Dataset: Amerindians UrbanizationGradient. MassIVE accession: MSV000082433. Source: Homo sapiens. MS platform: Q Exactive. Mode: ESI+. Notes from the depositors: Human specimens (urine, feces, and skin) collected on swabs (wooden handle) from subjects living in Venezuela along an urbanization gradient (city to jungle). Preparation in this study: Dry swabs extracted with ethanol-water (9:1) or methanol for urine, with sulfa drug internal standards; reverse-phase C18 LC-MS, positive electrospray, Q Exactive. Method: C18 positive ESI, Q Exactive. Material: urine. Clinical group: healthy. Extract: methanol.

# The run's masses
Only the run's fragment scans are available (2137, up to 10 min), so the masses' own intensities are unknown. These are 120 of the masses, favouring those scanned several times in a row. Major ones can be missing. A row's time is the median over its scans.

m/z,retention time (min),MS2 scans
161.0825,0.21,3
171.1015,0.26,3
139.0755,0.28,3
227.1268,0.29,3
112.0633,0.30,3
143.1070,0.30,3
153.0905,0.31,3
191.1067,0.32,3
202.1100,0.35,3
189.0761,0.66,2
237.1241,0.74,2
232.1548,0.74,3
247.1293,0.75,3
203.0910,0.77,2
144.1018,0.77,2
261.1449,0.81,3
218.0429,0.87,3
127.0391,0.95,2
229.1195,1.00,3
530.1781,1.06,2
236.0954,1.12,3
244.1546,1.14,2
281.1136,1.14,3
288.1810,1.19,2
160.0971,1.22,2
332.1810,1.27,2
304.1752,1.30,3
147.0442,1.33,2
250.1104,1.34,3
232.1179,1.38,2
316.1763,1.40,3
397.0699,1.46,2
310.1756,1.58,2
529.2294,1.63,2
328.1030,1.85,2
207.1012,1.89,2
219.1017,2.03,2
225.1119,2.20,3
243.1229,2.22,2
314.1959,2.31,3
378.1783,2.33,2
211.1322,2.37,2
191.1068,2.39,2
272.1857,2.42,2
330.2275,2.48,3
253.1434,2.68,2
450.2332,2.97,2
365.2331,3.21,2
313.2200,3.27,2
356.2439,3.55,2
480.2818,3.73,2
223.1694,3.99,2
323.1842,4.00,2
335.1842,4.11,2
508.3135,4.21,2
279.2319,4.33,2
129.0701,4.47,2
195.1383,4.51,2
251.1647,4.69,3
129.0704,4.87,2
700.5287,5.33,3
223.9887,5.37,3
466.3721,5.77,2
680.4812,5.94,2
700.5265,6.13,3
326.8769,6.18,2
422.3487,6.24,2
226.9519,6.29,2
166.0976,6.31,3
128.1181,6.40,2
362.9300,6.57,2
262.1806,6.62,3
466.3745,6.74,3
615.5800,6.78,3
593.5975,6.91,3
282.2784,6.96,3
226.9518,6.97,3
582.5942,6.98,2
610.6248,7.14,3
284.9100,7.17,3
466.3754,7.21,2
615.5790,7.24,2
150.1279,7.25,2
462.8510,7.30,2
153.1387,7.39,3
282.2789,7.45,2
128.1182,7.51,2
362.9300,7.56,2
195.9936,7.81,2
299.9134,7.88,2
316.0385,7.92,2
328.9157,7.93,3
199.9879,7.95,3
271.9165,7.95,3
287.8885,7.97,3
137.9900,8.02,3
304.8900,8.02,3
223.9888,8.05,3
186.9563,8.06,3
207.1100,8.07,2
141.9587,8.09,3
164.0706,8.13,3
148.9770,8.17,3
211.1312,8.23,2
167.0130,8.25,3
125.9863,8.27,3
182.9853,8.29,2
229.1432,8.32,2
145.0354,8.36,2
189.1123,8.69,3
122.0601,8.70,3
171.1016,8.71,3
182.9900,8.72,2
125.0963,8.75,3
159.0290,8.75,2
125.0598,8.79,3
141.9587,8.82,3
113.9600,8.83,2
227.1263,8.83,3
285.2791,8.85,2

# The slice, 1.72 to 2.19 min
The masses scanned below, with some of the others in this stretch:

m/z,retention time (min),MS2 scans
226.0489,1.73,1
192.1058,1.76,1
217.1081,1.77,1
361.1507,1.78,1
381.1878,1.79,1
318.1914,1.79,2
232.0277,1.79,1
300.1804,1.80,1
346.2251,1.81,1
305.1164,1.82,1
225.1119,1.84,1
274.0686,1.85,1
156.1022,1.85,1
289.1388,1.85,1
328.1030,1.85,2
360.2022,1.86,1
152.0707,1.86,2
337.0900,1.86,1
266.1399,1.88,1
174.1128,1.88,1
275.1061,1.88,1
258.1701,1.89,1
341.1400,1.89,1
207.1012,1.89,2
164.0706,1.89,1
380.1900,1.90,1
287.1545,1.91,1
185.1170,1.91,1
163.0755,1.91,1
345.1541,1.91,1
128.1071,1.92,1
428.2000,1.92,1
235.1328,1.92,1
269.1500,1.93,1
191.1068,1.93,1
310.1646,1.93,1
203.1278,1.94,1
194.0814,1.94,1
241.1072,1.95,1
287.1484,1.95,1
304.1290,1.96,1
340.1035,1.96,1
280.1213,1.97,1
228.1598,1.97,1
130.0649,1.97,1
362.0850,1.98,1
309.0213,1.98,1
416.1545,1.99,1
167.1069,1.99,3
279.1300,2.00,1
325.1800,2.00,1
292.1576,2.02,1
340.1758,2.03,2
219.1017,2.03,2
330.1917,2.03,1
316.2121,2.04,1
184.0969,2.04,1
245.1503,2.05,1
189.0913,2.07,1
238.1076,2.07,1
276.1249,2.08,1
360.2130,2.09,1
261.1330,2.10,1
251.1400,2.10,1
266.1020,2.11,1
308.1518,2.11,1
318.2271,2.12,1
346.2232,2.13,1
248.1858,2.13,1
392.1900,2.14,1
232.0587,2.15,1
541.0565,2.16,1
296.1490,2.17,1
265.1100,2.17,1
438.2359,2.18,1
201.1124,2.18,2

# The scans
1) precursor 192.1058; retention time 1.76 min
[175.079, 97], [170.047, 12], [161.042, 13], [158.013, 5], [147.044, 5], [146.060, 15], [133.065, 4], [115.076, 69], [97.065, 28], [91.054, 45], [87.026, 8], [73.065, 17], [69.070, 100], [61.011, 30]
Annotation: The ion is C8H18NO2S+.
Assigned peaks: 61.011 C2H5S+ | 69.070 C5H9+ | 73.065 C4H9O+ | 87.026 C4H7S+ | 91.054 C7H7+ | 97.065 C6H9O+ | 115.076 C6H11O2+ loss of C2H7NS | 175.079 C8H15O2S+ loss of NH3

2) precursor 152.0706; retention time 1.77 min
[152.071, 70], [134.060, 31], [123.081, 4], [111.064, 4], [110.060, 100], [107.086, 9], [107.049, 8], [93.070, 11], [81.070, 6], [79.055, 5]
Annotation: The ion is C8H10NO2+.
Assigned peaks: 79.055 C6H7+ loss of C2H3NO2 | 81.070 C6H9+ loss of C2HNO2 | 93.070 C7H9+ loss of CHNO2 | 107.049 C7H7O+ loss of CH3NO | 110.060 C6H8NO+ loss of C2H2O | 134.060 C8H8NO+ loss of H2O | 152.071 precursor

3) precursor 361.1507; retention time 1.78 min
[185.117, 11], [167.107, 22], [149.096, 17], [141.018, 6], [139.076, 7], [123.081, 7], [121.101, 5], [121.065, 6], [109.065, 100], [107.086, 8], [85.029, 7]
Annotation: Ion C16H25O9+, likely [M+H]+ of C16H24O9; structure open.
Assigned peaks: 85.029 C4H5O2+ | 107.086 C8H11+ | 109.065 C7H9O+ | 121.065 C8H9O+ | 121.101 C9H13+ | 123.081 C8H11O+ | 139.076 C8H11O2+ | 141.018 C6H5O4+ | 149.096 C10H13O+ | 167.107 C10H15O2+ | 185.117 C10H17O3+

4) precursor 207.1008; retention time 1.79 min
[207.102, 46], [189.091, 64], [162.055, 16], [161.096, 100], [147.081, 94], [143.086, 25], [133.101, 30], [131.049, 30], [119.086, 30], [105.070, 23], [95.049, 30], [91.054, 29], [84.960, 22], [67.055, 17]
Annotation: The ion is C12H15O3+.
Assigned peaks: 67.055 C5H7+ | 91.054 C7H7+ | 95.049 C6H7O+ | 105.070 C8H9+ | 119.086 C9H11+ loss of C3H4O3 | 131.049 C9H7O+ loss of C3H8O2 | 133.101 C10H13+ loss of C2H2O3 | 143.086 C11H11+ loss of CH2O2 + H2O | 147.081 C10H11O+ loss of C2H4O2 | 161.096 C11H13O+ loss of CH2O2 | 189.091 C12H13O2+ loss of H2O | 207.102 precursor

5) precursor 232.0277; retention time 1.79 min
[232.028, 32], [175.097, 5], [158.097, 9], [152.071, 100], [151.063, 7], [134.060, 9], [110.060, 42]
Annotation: Ion C8H10NO5S+, likely [M+H]+ of C8H9NO5S; structure open.
Ranked candidates for C8H9NO5S [M+H]+: Paracetamol sulfate, CC(=O)Nc1ccc(OS(=O)(=O)O)cc1 (0.28) | CC(=O)c1cc(N)ccc1OS(=O)(=O)O (in silico) (0.05) | something else (0.67)
Assigned peaks: 110.060 C6H8NO+ | 134.060 C8H8NO+ loss of H2O4S | 152.071 C8H10NO2+ loss of SO3 | 232.028 precursor

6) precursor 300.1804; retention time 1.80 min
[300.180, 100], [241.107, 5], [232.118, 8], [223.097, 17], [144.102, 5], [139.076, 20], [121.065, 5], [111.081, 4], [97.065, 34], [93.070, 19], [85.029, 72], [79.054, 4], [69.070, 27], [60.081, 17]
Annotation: CAR 8:2;O, C15H25NO5, [M+H]+; acylcarnitine by its class-specific fragments.
Assigned peaks: 60.081 C3H10N+ | 69.070 C5H9+ | 79.054 C6H7+ | 85.029 C4H5O2+ | 93.070 C7H9+ | 97.065 C6H9O+ | 111.081 C7H11O+ | 121.065 C8H9O+ | 139.076 C8H11O2+ | 144.102 C7H14NO2+ | 223.097 C12H15O4+ | 232.118 C10H18NO5+ loss of C5H8 | 241.107 C12H17O5+ loss of C3H9N | 300.180 precursor

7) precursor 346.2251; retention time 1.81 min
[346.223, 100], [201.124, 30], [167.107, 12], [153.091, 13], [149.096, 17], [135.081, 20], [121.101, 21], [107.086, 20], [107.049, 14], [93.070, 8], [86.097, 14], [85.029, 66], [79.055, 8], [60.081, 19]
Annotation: Ion C17H32NO6+, likely [M+H]+ of C17H31NO6; structure open. Likely class: Fatty Acyls.
Assigned peaks: 60.081 C3H10N+ | 79.055 C6H7+ | 85.029 C4H5O2+ | 86.097 C5H12N+ | 93.070 C7H9+ | 107.049 C7H7O+ | 107.086 C8H11+ | 121.101 C9H13+ | 135.081 C9H11O+ | 149.096 C10H13O+ | 153.091 C9H13O2+ | 167.107 C10H15O2+ | 346.223 precursor

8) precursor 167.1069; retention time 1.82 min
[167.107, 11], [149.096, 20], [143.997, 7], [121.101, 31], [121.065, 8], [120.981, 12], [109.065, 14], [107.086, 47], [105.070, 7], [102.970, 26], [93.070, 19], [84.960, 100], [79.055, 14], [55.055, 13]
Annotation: Ion C10H15O2+, likely [M+H]+ of C10H14O2; structure open.
Assigned peaks: 55.055 C4H7+ | 79.055 C6H7+ loss of C4H8O2 | 93.070 C7H9+ loss of C3H6O2 | 105.070 C8H9+ loss of C2H6O2 | 107.086 C8H11+ loss of C2H4O2 | 109.065 C7H9O+ loss of C3H6O | 121.065 C8H9O+ loss of C2H6O | 121.101 C9H13+ loss of CH2O2 | 149.096 C10H13O+ loss of H2O | 167.107 precursor

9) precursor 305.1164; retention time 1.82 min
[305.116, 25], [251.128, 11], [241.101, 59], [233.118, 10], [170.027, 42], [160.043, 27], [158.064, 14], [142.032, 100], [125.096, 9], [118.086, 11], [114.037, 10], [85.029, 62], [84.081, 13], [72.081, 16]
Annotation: The ion is C12H21N2O5S+. Likely class: Carboxylic acids and derivatives.
Assigned peaks: 72.081 C4H10N+ | 84.081 C5H10N+ | 85.029 C4H5O2+ | 114.037 C5H8NS+ | 118.086 C5H12NO2+ | 125.096 C8H13O+ | 142.032 C6H8NOS+ | 158.064 C7H12NOS+ | 160.043 C6H10NO2S+ | 170.027 C7H8NO2S+ | 241.101 C11H17N2O2S+ loss of CH2O2 + H2O | 305.116 precursor

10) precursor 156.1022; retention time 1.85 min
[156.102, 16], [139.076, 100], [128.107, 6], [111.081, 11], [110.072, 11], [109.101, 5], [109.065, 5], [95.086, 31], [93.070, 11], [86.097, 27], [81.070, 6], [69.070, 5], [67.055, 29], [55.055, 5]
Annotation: The ion is C8H14NO2+.
Assigned peaks: 55.055 C4H7+ | 67.055 C5H7+ loss of C3H7NO2 | 69.070 C5H9+ loss of C3H5NO2 | 81.070 C6H9+ loss of C2H5NO2 | 93.070 C7H9+ loss of CH5NO2 | 95.086 C7H11+ loss of CH3NO2 | 109.065 C7H9O+ loss of CH5NO | 111.081 C7H11O+ loss of CH3NO | 139.076 C8H11O2+ loss of NH3 | 156.102 precursor

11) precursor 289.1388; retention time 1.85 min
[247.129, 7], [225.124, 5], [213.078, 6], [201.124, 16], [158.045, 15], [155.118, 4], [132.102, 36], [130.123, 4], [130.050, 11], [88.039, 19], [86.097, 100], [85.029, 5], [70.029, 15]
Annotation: Ion C12H21N2O6+, likely [M+H]+ of C12H20N2O6; structure open. Likely class: Carboxylic acids and derivatives.
Assigned peaks: 70.029 C3H4NO+ | 85.029 C4H5O2+ | 86.097 C5H12N+ | 88.039 C3H6NO2+ | 130.050 C5H8NO3+ | 130.123 C7H16NO+ | 132.102 C6H14NO2+ | 155.118 C8H15N2O+ | 158.045 C6H8NO4+ | 201.124 C9H17N2O3+ loss of C3H4O3 | 225.124 C11H17N2O3+ loss of CH2O2 + H2O | 247.129 C10H19N2O5+ loss of C2H2O

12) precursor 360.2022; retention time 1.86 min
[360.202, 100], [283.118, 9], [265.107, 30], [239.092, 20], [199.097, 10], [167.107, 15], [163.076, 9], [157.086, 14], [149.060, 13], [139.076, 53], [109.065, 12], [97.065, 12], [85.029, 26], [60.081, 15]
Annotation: Ion C17H30NO7+, likely [M+H]+ of C17H29NO7; structure open.
Assigned peaks: 60.081 C3H10N+ | 85.029 C4H5O2+ | 97.065 C6H9O+ | 109.065 C7H9O+ | 139.076 C8H11O2+ | 149.060 C9H9O2+ | 157.086 C8H13O3+ | 163.076 C10H11O2+ | 167.107 C10H15O2+ | 199.097 C10H15O4+ | 265.107 C14H17O5+ | 283.118 C14H19O6+ | 360.202 precursor

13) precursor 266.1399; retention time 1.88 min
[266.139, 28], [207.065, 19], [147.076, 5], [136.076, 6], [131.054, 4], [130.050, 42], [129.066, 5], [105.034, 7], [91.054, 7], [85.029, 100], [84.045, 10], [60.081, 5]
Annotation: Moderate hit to Benzoyl-carnitine, C(C(CC(=O)O)OC(=O)c1ccccc1)[N+](C)(C)C; C14H20NO4 as [M]+. The formula is firmer than the structure.
Assigned peaks: 60.081 C3H10N+ | 85.029 C4H5O2+ | 105.034 C7H5O+ | 207.065 C11H11O4+ loss of C3H9N | 266.139 precursor

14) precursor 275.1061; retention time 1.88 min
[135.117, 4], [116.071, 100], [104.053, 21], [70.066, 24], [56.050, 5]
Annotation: Ion C11H19N2O4S+, likely [M+H]+ of C11H18N2O4S; structure open. Likely class: Carboxylic acids and derivatives.
Ranked candidates for C11H18N2O4S [M+H]+: CSCCC(NC=O)C(=O)N1CCCC1C(=O)O (in silico) (0.23) | something else (0.77)
Assigned peaks: 56.050 C3H6N+ | 70.066 C4H8N+ | 104.053 C4H10NS+ | 116.071 C5H10NO2+ | 135.117 C10H15+

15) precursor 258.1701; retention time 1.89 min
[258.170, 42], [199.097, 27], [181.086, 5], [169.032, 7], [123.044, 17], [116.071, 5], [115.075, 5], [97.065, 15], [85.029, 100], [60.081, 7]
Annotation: Level 3: CAR 6:1 | C13H23NO4 | [M+H]+.
Assigned peaks: 60.081 C3H10N+ | 85.029 C4H5O2+ | 97.065 C6H9O+ | 115.075 C6H11O2+ | 116.071 C5H10NO2+ | 123.044 C7H7O2+ | 181.086 C10H13O3+ | 199.097 C10H15O4+ loss of C3H9N | 258.170 precursor

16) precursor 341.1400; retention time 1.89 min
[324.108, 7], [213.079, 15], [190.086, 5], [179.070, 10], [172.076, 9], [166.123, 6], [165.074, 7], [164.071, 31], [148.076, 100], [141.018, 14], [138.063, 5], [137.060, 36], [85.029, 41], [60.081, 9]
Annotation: Fragments with one fitting formula: 85.029 C4H5O2+, 60.081 C3H10N+. No confident formula. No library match.

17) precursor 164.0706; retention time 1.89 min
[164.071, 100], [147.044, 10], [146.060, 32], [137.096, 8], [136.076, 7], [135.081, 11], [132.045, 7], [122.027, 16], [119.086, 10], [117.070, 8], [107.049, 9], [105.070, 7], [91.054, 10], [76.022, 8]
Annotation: The ion is C9H10NO2+.
Assigned peaks: 91.054 C7H7+ loss of C2H3NO2 | 105.070 C8H9+ loss of CHNO2 | 107.049 C7H7O+ loss of C2H3NO | 132.045 C8H6NO+ loss of CH4O | 136.076 C8H10NO+ loss of CO | 146.060 C9H8NO+ loss of H2O | 147.044 C9H7O2+ loss of NH3 | 164.071 precursor

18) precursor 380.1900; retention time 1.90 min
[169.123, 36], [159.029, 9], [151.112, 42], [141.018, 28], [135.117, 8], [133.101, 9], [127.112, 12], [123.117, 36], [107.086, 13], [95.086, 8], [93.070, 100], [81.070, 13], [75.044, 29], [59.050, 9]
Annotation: Ion C16H30NO9+, likely [M+NH4]+ of C16H26O9; structure open.
Assigned peaks: 59.050 C3H7O+ | 75.044 C3H7O2+ | 81.070 C6H9+ | 93.070 C7H9+ | 95.086 C7H11+ | 107.086 C8H11+ | 123.117 C9H15+ | 127.112 C8H15O+ | 133.101 C10H13+ | 135.117 C10H15+ | 141.018 C6H5O4+ | 151.112 C10H15O+ | 159.029 C6H7O5+ | 169.123 C10H17O2+

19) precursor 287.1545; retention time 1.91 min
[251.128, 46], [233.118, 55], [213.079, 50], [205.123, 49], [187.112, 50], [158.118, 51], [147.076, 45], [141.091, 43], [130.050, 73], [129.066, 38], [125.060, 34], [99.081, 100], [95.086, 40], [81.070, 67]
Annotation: Fragments with one fitting formula: 158.118 C8H16NO2+, 129.066 C5H9N2O2+, 95.086 C7H11+, 81.070 C6H9+. No confident formula. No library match.

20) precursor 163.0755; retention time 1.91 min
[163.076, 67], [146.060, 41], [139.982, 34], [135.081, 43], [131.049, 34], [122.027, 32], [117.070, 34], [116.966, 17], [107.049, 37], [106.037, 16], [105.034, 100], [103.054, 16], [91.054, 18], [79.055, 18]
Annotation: The ion is C10H11O2+.
Ranked candidates for C10H10O2 [M+H]+: Benzoylacetone, CC(=O)CC(=O)c1ccccc1 (0.05) | beta-Dolabrin, C=C(C)c1cccc(O)c(=O)c1 (0.05) | something else (0.90)
Assigned peaks: 79.055 C6H7+ loss of C4H4O2 | 91.054 C7H7+ loss of C3H4O2 | 103.054 C8H7+ loss of C2H4O2 | 105.034 C7H5O+ loss of C3H6O | 107.049 C7H7O+ loss of C3H4O | 117.070 C9H9+ loss of CH2O2 | 131.049 C9H7O+ loss of CH4O | 135.081 C9H11O+ loss of CO | 163.076 precursor

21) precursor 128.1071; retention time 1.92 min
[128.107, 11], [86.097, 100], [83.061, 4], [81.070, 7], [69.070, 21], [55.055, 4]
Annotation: The ion is C7H14NO+.
Ranked candidates for C7H13NO [M+H]+: N-pent-4-enylacetamide, C=CCCCNC(C)=O (0.16) | N-[(E)-pent-2-en-2-yl]acetamide, CCC=C(C)NC(C)=O (0.03) | something else (0.81)
Assigned peaks: 55.055 C4H7+ loss of C3H7NO | 69.070 C5H9+ loss of C2H5NO | 81.070 C6H9+ loss of CH5NO | 86.097 C5H12N+ loss of C2H2O | 128.107 precursor

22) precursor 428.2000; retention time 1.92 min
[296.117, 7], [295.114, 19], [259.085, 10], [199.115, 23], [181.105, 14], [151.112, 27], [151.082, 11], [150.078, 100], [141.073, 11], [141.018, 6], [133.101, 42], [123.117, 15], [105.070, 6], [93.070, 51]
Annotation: Fragments with one fitting formula: 133.101 C10H13+, 123.117 C9H15+, 105.070 C8H9+, 93.070 C7H9+. No confident formula. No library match.

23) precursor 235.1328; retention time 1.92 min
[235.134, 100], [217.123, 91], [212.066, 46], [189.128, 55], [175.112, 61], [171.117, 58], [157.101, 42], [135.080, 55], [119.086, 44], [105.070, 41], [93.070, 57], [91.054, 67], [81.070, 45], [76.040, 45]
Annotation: The ion is C14H19O3+.
Assigned peaks: 81.070 C6H9+ | 91.054 C7H7+ | 93.070 C7H9+ | 105.070 C8H9+ | 119.086 C9H11+ | 135.080 C9H11O+ | 157.101 C12H13+ loss of C2H6O3 | 171.117 C13H15+ loss of CH2O2 + H2O | 175.112 C12H15O+ loss of C2H4O2 | 189.128 C13H17O+ loss of CH2O2 | 217.123 C14H17O2+ loss of H2O | 235.134 precursor

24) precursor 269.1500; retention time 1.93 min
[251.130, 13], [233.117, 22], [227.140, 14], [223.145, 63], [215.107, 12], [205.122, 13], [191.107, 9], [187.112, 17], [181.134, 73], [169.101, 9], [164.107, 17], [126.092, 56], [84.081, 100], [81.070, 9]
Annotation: Ion C13H21N2O4+, likely [M+H]+ of C13H20N2O4; structure open. Likely class: Carboxylic acids and derivatives.
Ranked candidates for C13H20N2O4 [M+H]+: C#CCCC(=O)NCCCCC(NC(C)=O)C(=O)O (in silico) (0.15) | CC(=O)NC(CCCCNCc1ccco1)C(=O)O (0.04) | something else (0.81)
Assigned peaks: 81.070 C6H9+ | 84.081 C5H10N+ | 126.092 C7H12NO+ | 164.107 C10H14NO+ | 181.134 C10H17N2O+ loss of C3H4O3 | 191.107 C12H15O2+ loss of CH6N2O2 | 223.145 C12H19N2O2+ loss of CH2O2 | 227.140 C11H19N2O3+ loss of C2H2O

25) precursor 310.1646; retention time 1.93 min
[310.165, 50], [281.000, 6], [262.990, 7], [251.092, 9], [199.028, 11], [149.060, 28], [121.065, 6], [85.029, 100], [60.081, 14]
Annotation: The ion is C16H24NO5+.
Assigned peaks: 60.081 C3H10N+ | 85.029 C4H5O2+ | 121.065 C8H9O+ | 149.060 C9H9O2+ | 251.092 C13H15O5+ loss of C3H9N | 310.165 precursor

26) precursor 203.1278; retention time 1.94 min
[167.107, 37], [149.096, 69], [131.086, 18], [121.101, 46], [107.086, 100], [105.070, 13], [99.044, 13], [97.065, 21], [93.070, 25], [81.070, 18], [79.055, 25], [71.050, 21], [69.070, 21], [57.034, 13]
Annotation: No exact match. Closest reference: 10-Hydroxydecanoic acid, O=C(O)CCCCCCCCCO ([M+H]+ 189.1485), shifted by +13.9793 (+O -H2). (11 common, 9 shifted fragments) That gives C10H18O4 ([M+H]+). Treat the relationship as a lead only.
Assigned peaks: 57.034 C3H5O+ | 69.070 C5H9+ | 71.050 C4H7O+ | 79.055 C6H7+ | 81.070 C6H9+ | 93.070 C7H9+ | 97.065 C6H9O+ | 99.044 C5H7O2+ | 107.086 C8H11+ | 149.096 C10H13O+ loss of 3 H2O | 167.107 C10H15O2+ loss of 2 H2O

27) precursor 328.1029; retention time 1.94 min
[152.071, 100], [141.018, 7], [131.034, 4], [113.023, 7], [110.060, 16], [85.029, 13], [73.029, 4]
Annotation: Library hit: Acetaminophen glucuronide; C14H17NO8; [M+H]+; CC(=O)Nc1ccc(OC2OC(C(=O)O)C(O)C(O)C2O)cc1. Regioisomers cannot be ruled out by MS2.
Assigned peaks: 73.029 C3H5O2+ | 85.029 C4H5O2+ | 110.060 C6H8NO+ | 113.023 C5H5O3+ | 141.018 C6H5O4+ | 152.071 C8H10NO2+

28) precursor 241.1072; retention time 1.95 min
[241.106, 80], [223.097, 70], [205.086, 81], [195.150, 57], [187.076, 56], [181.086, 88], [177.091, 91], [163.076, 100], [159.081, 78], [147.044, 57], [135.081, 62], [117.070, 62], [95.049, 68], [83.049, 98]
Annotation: Ion C12H17O5+, likely [M+H]+ of C12H16O5; structure open.
Assigned peaks: 83.049 C5H7O+ | 95.049 C6H7O+ | 117.070 C9H9+ | 135.081 C9H11O+ | 147.044 C9H7O2+ | 159.081 C11H11O+ | 163.076 C10H11O2+ loss of C2H6O3 | 177.091 C11H13O2+ loss of CH2O2 + H2O | 181.086 C10H13O3+ loss of C2H4O2 | 187.076 C12H11O2+ loss of 3 H2O | 205.086 C12H13O3+ loss of 2 H2O | 223.097 C12H15O4+ loss of H2O | 241.106 precursor

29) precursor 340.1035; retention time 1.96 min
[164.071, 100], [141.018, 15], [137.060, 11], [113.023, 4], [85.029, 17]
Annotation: The ion is C15H18NO8+. Likely class: Organooxygen compounds.
Assigned peaks: 85.029 C4H5O2+ | 113.023 C5H5O3+ | 137.060 C8H9O2+ | 141.018 C6H5O4+ | 164.071 C9H10NO2+

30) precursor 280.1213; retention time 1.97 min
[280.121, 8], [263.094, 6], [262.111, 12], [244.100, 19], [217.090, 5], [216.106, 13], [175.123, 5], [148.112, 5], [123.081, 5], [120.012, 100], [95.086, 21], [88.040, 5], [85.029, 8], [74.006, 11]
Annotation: Ion C11H22NO5S+, likely [M+H]+ of C11H21NO5S; structure open. Likely class: Carboxylic acids and derivatives.
Ranked candidates for C11H21NO5S [M+H]+: CCCCCC(O)C(SCC(N)C(=O)O)C(=O)O (in silico) (0.15) | something else (0.85)
Assigned peaks: 74.006 C2H4NS+ | 85.029 C4H5O2+ | 88.040 C3H6NO2+ | 95.086 C7H11+ | 120.012 C3H6NO2S+ | 123.081 C8H11O+ | 148.112 C10H14N+ | 216.106 C10H18NO2S+ loss of CH2O2 + H2O | 217.090 C10H17O3S+ loss of CH5NO2 | 244.100 C11H18NO3S+ loss of 2 H2O | 262.111 C11H20NO4S+ loss of H2O | 263.094 C11H19O5S+ loss of NH3 | 280.121 precursor

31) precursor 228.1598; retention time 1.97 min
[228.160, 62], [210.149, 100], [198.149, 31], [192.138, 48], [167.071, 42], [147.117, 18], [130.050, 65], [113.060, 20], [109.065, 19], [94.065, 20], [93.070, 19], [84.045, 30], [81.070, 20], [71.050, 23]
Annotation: The ion is C12H22NO3+.
Assigned peaks: 71.050 C4H7O+ | 81.070 C6H9+ | 84.045 C4H6NO+ | 93.070 C7H9+ | 94.065 C6H8N+ | 109.065 C7H9O+ | 113.060 C6H9O2+ | 130.050 C5H8NO3+ loss of C7H14 | 147.117 C11H15+ | 192.138 C12H18NO+ loss of 2 H2O | 198.149 C11H20NO2+ loss of CH2O | 210.149 C12H20NO2+ loss of H2O | 228.160 precursor

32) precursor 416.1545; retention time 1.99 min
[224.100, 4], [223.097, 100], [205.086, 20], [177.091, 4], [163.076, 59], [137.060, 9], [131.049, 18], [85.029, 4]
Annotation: Ion C18H26NO10+, likely [M+NH4]+ of C18H22O10; structure open. Likely class: Organooxygen compounds.
Ranked candidates for C18H22O10 [M+NH4]+: COc1cc(CC2CCC(=O)O2)ccc1OC1OC(C(=O)O)C(O)C(O)C1O (0.25) | COc1ccc(CC2CCC(=O)O2)cc1OC1OC(C(=O)O)C(O)C(O)C1O (0.07) | something else (0.68)
Assigned peaks: 85.029 C4H5O2+ | 131.049 C9H7O+ | 137.060 C8H9O2+ | 163.076 C10H11O2+ | 177.091 C11H13O2+ | 205.086 C12H13O3+ | 223.097 C12H15O4+

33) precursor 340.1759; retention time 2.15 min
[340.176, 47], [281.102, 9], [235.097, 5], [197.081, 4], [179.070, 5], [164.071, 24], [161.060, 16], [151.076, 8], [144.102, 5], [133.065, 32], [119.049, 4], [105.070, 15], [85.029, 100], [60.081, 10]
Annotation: Tentatively the lipid CAR 10:4;O2 (C17H25NO6, [M+H]+).
Assigned peaks: 60.081 C3H10N+ | 85.029 C4H5O2+ | 105.070 C8H9+ | 119.049 C8H7O+ | 133.065 C9H9O+ | 144.102 C7H14NO2+ | 151.076 C9H11O2+ | 161.060 C10H9O2+ | 164.071 C9H10NO2+ | 179.070 C10H11O3+ | 197.081 C10H13O4+ | 235.097 C13H15O4+ | 281.102 C14H17O6+ loss of C3H9N | 340.176 precursor

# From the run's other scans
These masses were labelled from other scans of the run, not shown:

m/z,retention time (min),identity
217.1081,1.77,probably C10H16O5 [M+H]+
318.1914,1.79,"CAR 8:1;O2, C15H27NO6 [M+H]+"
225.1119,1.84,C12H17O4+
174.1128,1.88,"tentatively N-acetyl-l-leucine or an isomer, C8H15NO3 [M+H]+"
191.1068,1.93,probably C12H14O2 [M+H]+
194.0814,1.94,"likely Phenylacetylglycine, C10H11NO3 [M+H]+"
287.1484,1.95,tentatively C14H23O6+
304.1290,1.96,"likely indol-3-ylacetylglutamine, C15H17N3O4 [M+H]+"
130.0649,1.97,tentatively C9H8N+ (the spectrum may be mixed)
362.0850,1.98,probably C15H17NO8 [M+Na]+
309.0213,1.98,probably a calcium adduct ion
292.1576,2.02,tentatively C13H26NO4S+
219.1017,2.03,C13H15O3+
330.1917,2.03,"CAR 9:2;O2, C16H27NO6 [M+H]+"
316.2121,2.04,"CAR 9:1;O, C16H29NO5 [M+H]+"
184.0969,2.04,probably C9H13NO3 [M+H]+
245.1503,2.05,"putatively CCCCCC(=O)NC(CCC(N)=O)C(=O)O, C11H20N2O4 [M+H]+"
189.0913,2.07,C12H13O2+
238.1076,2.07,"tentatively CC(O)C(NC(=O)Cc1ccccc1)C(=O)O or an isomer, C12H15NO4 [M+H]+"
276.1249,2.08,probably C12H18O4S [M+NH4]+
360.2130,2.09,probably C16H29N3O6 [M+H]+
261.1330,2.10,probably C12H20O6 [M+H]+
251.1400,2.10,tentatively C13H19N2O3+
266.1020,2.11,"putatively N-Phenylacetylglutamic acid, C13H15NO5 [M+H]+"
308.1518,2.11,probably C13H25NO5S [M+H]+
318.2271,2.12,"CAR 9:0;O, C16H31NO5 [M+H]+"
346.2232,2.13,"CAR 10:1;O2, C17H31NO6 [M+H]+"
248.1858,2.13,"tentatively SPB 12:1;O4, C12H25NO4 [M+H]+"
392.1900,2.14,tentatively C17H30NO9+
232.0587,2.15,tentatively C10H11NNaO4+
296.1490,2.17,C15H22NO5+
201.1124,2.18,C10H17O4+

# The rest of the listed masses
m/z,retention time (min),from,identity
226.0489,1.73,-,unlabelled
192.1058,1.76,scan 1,C8H18NO2S+
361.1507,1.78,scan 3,probably C16H24O9 [M+H]+
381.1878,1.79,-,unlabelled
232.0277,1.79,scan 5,probably C8H9NO5S [M+H]+
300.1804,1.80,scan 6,"CAR 8:2;O, C15H25NO5 [M+H]+"
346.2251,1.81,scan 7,probably C17H31NO6 [M+H]+
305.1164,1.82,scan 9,C12H21N2O5S+
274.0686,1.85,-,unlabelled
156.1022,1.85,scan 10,C8H14NO2+
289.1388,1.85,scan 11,probably C12H20N2O6 [M+H]+
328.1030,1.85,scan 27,"putatively Acetaminophen glucuronide or an isomer, C14H17NO8 [M+H]+"
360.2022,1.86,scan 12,probably C17H29NO7 [M+H]+
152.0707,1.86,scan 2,C8H10NO2+
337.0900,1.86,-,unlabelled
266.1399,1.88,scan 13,"tentatively Benzoyl-carnitine or an isomer, C14H20NO4 [M]+"
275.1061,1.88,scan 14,probably C11H18N2O4S [M+H]+
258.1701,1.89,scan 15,"CAR 6:1, C13H23NO4 [M+H]+"
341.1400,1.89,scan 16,unlabelled
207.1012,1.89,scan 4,C12H15O3+
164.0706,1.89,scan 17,C9H10NO2+
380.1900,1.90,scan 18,probably C16H26O9 [M+NH4]+
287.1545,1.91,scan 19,unlabelled
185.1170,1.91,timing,probably [M+H-H2O]+ of the molecule that gives 203.1278 (C10H18O4)
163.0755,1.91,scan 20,C10H11O2+
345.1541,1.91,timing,probably [M+H-H2O]+ of the molecule that gives 380.1900 (C16H26O9)
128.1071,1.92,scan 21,C7H14NO+
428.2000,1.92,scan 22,unlabelled
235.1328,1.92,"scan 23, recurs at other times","C14H19O3+ (perhaps background, or a peak's tail)"
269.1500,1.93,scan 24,probably C13H20N2O4 [M+H]+
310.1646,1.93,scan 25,C16H24NO5+
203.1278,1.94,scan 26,probably C10H18O4 [M+H]+
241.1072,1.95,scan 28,probably C12H16O5 [M+H]+
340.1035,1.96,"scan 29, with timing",probably [M+H]+ of the molecule that gives 362.0850 (C15H17NO8)
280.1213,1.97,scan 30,probably C11H21NO5S [M+H]+
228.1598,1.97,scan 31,C12H22NO3+
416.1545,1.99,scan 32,probably C18H22O10 [M+NH4]+
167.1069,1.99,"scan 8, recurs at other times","probably C10H14O2 [M+H]+ (perhaps background, or a peak's tail)"
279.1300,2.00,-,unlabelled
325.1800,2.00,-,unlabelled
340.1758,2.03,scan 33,"tentatively CAR 10:4;O2, C17H25NO6 [M+H]+"
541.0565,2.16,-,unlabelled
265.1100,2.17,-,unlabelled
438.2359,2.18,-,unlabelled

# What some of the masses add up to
- At 1.90 min, 2 masses probably come from one molecule, C16H26O9: 380.1900 [M+NH4]+ and 345.1541 [M+H-H2O]+.
- At 1.94 min, 2 masses probably come from one molecule, C10H18O4: 203.1278 [M+H]+ and 185.1170 [M+H-H2O]+.
- At 1.98 min, 2 masses probably come from one molecule, C15H17NO8: 362.0850 [M+Na]+ and 340.1035 [M+H]+.